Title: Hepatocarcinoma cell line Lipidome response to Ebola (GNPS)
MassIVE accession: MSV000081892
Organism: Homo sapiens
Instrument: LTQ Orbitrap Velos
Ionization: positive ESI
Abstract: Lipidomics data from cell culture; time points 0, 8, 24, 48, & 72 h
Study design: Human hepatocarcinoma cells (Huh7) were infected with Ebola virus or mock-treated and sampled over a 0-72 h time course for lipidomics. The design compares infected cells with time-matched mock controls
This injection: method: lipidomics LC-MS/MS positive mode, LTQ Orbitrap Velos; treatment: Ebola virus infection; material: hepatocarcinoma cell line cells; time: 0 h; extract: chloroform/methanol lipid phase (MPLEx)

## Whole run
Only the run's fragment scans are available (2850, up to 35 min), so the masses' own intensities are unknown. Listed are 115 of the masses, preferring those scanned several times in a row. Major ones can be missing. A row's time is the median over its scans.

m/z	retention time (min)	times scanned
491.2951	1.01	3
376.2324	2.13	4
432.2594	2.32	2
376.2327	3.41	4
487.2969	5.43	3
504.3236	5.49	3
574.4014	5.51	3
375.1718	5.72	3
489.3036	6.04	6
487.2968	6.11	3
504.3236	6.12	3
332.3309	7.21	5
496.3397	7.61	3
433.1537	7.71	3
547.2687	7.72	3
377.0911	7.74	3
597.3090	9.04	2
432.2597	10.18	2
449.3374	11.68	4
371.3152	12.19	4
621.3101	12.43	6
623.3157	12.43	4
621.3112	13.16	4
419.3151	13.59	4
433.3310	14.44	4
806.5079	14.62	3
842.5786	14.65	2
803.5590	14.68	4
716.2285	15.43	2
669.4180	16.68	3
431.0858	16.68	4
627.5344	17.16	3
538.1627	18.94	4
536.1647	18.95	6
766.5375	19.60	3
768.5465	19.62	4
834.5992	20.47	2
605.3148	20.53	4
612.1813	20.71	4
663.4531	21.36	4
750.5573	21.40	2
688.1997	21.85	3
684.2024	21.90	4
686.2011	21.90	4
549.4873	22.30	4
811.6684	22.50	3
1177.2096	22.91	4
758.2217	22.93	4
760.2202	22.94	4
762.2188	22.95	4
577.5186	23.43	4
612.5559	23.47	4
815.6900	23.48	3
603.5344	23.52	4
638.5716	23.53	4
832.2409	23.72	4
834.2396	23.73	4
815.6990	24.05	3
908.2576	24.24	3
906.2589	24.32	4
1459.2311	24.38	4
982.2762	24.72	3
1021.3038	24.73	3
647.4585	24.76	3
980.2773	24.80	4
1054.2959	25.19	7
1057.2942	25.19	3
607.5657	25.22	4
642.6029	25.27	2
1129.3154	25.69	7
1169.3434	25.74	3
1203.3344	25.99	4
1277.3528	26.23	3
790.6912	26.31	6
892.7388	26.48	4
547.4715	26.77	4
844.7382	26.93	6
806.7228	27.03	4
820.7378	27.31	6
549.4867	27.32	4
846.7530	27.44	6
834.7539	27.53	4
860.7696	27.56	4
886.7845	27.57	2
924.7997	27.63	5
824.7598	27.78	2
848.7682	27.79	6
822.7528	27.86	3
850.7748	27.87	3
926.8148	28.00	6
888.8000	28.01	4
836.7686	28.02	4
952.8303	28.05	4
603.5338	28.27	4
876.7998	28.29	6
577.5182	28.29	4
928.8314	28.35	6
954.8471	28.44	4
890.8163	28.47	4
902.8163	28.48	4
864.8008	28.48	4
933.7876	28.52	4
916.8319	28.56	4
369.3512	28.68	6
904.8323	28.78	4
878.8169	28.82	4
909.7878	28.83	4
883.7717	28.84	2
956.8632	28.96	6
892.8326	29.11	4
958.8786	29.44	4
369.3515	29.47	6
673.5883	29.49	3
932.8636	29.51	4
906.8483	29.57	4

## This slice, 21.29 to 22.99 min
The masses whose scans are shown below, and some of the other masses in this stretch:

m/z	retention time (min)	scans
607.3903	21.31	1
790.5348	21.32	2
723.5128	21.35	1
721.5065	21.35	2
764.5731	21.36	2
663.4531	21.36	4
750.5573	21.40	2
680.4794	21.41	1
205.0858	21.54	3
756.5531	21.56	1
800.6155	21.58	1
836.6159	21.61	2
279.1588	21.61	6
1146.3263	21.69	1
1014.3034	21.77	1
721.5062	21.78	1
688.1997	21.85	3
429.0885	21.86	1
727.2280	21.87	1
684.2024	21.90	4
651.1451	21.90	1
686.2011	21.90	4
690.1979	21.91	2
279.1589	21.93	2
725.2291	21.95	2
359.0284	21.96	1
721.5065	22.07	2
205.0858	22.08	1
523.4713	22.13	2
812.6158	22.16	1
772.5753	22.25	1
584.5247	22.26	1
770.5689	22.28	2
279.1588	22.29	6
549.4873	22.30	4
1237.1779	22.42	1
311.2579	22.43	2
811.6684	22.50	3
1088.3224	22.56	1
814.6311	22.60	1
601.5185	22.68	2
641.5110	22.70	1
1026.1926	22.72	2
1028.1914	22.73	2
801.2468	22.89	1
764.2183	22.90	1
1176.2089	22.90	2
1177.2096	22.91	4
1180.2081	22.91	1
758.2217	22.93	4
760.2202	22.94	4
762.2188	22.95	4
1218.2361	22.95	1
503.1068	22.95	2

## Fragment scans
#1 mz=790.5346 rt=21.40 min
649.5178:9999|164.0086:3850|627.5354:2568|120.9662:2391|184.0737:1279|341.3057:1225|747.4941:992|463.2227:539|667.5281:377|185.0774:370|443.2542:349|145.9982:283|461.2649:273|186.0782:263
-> Ion formula probably C43H78NNaO8P+. (p = 0.82).
Peak formulas, by exact mass: 747.4941 C41H73NaO8P+; 627.5354 C41H71O4+; 463.2227 C23H37NaO6P+; 341.3057 C21H41O3+; 164.0086 C2H8NNaO4P+

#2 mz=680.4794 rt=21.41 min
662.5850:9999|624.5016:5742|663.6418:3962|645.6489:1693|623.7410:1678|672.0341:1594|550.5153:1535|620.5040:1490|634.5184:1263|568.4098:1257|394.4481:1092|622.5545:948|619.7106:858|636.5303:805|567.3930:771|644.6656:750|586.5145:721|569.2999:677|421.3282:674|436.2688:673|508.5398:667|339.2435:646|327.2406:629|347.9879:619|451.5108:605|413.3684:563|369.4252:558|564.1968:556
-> The ion is C42H67NO4P+. This ion alone may not settle the call.

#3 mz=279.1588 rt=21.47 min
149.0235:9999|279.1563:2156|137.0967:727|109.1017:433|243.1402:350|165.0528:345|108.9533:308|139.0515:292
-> [M+H]+ of C16H22O4; a weak lead is Dibutyl phthalate, CCCCOC(=O)c1ccccc1C(=O)OCCCC or something close to it. (p = 0.51).
Peak formulas, by exact mass: 279.1563 precursor; 149.0235 C8H5O3+; 137.0967 C9H13O+; 109.1017 C8H13+

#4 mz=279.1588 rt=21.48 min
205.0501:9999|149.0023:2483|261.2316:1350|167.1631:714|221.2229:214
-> The ion is C16H23O4+. This scan alone may not settle the call. Much of the strong signal is not assigned to this ion.

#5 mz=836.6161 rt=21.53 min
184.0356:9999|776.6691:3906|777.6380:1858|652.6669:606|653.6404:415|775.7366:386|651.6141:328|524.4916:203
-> Ion formula probably C48H87NO8P+.

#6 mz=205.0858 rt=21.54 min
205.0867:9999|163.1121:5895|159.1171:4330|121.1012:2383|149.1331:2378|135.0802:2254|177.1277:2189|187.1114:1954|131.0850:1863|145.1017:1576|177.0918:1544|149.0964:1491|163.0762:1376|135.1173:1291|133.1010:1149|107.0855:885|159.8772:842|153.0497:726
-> Ion formula probably C12H13O3+. This scan alone may not settle the call.

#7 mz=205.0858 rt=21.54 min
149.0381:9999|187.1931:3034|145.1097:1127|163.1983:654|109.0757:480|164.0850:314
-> Ion formula probably C12H13O3+. This scan alone may not settle the call.

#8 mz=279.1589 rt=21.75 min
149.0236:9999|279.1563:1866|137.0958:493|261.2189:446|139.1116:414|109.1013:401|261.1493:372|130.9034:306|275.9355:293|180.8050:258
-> [M+H]+ of C16H22O4; a weak lead is Dibutyl phthalate, CCCCOC(=O)c1ccccc1C(=O)OCCCC or something close to it. (p = 0.51). Class: Benzene and substituted derivatives.
Peak formulas, by exact mass: 279.1563 precursor; 149.0236 C8H5O3+; 139.1116 C9H15O+; 137.0958 C9H13O+; 109.1013 C8H13+

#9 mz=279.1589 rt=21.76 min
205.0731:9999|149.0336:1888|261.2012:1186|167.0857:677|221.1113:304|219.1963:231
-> The ion is C16H23O4+. This scan alone may not settle the call. Much of the strong signal is not assigned to this ion.

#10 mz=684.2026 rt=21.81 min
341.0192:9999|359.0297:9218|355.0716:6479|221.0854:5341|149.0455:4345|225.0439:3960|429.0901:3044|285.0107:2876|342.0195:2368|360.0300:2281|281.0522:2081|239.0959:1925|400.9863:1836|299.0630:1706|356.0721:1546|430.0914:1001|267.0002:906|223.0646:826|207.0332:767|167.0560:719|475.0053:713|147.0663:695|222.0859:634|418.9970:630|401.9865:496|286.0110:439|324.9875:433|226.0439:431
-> Low-mass fragments fit 149.0455 C6H5N4O+, 147.0663 C7H7N4+.

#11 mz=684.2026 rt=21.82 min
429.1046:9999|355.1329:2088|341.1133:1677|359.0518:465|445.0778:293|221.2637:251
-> Reads as siloxane background ion. This scan alone may not settle the call. (p = 0.93)

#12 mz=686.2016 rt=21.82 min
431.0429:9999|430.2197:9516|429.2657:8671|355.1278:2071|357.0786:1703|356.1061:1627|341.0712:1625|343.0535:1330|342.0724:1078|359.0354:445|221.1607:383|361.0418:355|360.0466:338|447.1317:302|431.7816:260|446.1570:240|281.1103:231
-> Reads as siloxane background ion. This scan alone may not settle the call. (p = 0.93)

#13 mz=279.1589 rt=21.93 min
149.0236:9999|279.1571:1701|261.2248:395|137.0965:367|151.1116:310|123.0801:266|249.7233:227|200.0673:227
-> [M+H]+ of C16H22O4; a weak lead is Dibutyl phthalate, CCCCOC(=O)c1ccccc1C(=O)OCCCC or something close to it. (p = 0.51). Class: Benzene and substituted derivatives.
Peak formulas, by exact mass: 279.1571 precursor; 149.0236 C8H5O3+

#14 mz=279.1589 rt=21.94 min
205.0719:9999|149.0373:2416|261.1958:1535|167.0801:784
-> The ion is C16H23O4+. This scan alone may not settle the call. Much of the strong signal is not assigned to this ion.

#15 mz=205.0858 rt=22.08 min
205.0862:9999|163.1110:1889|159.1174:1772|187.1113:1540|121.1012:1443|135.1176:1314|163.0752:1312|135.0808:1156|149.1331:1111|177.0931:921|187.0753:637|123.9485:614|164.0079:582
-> The ion is C12H13O3+. May be an in-source fragment.

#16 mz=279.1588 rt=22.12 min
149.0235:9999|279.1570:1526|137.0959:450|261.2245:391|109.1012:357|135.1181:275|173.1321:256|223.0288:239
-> [M+H]+ of C16H22O4; a weak lead is Dibutyl phthalate, CCCCOC(=O)c1ccccc1C(=O)OCCCC or something close to it. (p = 0.51).
Peak formulas, by exact mass: 279.1570 precursor; 149.0235 C8H5O3+; 137.0959 C9H13O+

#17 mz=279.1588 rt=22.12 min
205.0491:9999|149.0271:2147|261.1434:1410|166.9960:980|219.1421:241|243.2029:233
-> The ion is C16H23O4+. This scan alone may not settle the call. Much of the strong signal is not assigned to this ion.

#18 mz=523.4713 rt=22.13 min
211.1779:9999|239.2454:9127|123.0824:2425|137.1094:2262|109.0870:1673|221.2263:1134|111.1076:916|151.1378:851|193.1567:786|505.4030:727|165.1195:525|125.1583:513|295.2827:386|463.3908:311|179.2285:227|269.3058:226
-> The ion is C33H63O4+. This scan alone may not settle the call. Much of the strong signal is not assigned to this ion.

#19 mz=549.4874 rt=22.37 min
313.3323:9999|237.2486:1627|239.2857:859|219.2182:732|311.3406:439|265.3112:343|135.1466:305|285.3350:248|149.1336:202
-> The ion is C35H65O4+. This scan alone may not settle the call.

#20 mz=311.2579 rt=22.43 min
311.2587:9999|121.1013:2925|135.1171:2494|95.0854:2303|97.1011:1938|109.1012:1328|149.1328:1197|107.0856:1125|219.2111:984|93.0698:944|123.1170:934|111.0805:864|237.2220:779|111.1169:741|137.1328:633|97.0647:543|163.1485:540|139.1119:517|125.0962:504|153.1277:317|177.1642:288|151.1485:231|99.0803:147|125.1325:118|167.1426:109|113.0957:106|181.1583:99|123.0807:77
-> The ion is C19H35O3+. (p = 1.00).
Peak formulas, by exact mass: 311.2587 precursor; 237.2220 C16H29O+; 219.2111 C16H27+; 177.1642 C13H21+; 163.1485 C12H19+; 153.1277 C10H17O+; 151.1485 C11H19+; 149.1328 C11H17+; 139.1119 C9H15O+; 137.1328 C10H17+; 135.1171 C10H15+; 125.1325 C9H17+; 125.0962 C8H13O+; 123.1170 C9H15+; 121.1013 C9H13+; 111.1169 C8H15+; 111.0805 C7H11O+; 109.1012 C8H13+; 107.0856 C8H11+; 99.0803 C6H11O+; 97.1011 C7H13+; 97.0647 C6H9O+; 95.0854 C7H11+; 93.0698 C7H9+

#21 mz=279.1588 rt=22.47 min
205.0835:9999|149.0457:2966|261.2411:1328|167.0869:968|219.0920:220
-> The ion is C16H23O4+. This scan alone may not settle the call. Much of the strong signal is not assigned to this ion.

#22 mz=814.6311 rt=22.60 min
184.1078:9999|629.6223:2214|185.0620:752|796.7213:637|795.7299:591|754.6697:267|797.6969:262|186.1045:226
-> Ion formula probably C46H89NO8P+.

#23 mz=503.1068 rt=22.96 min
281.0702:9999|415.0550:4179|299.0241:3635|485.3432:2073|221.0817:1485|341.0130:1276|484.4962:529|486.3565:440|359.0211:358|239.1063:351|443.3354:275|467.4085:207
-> Reads as siloxane background ion. This scan alone may not settle the call. (p = 0.93)

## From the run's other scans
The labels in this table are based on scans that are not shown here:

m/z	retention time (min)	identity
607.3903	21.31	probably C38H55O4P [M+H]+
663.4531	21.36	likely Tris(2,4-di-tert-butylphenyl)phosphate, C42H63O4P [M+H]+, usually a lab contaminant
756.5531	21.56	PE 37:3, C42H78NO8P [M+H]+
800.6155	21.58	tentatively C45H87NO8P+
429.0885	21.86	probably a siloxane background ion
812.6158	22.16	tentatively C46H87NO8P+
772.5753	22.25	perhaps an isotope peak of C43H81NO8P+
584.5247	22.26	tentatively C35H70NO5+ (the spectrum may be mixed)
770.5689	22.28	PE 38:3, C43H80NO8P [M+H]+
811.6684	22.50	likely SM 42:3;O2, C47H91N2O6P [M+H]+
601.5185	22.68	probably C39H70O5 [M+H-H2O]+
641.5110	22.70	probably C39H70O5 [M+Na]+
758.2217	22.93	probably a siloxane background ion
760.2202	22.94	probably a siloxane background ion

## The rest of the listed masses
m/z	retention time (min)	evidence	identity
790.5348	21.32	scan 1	tentatively C43H78NNaO8P+
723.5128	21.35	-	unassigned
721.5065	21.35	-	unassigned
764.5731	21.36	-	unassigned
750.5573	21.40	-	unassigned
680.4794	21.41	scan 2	probably C42H67NO4P+
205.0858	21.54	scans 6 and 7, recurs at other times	tentatively C12H13O3+ (perhaps background, or a peak's tail)
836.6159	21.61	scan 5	tentatively C48H87NO8P+
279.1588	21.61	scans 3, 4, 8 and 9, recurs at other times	tentatively Dibutyl phthalate or an isomer, C16H22O4 [M+H]+, usually a lab contaminant (perhaps background, or a peak's tail)
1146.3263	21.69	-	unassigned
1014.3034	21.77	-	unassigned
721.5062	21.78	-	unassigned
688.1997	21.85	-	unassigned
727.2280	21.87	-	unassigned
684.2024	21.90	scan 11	probably a siloxane background ion
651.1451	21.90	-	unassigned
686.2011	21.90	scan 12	probably a siloxane background ion
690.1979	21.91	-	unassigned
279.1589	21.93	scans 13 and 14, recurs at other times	tentatively Dibutyl phthalate or an isomer, C16H22O4 [M+H]+, usually a lab contaminant (perhaps background, or a peak's tail)
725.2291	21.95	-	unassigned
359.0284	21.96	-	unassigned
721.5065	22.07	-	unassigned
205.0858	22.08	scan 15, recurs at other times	probably C12H13O3+ (perhaps background, or a peak's tail)
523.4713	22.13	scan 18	probably C33H63O4+ (the spectrum may be mixed)
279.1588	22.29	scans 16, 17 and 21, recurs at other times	tentatively Dibutyl phthalate or an isomer, C16H22O4 [M+H]+, usually a lab contaminant (perhaps background, or a peak's tail)
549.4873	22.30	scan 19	probably C35H65O4+
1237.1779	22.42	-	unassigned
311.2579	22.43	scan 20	C19H35O3+
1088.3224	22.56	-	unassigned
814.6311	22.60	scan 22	tentatively C46H89NO8P+
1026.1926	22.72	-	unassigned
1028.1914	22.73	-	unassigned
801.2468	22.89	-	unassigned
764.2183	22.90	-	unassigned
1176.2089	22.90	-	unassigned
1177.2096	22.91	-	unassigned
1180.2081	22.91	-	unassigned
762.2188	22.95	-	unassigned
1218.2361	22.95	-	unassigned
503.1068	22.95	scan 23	probably a siloxane background ion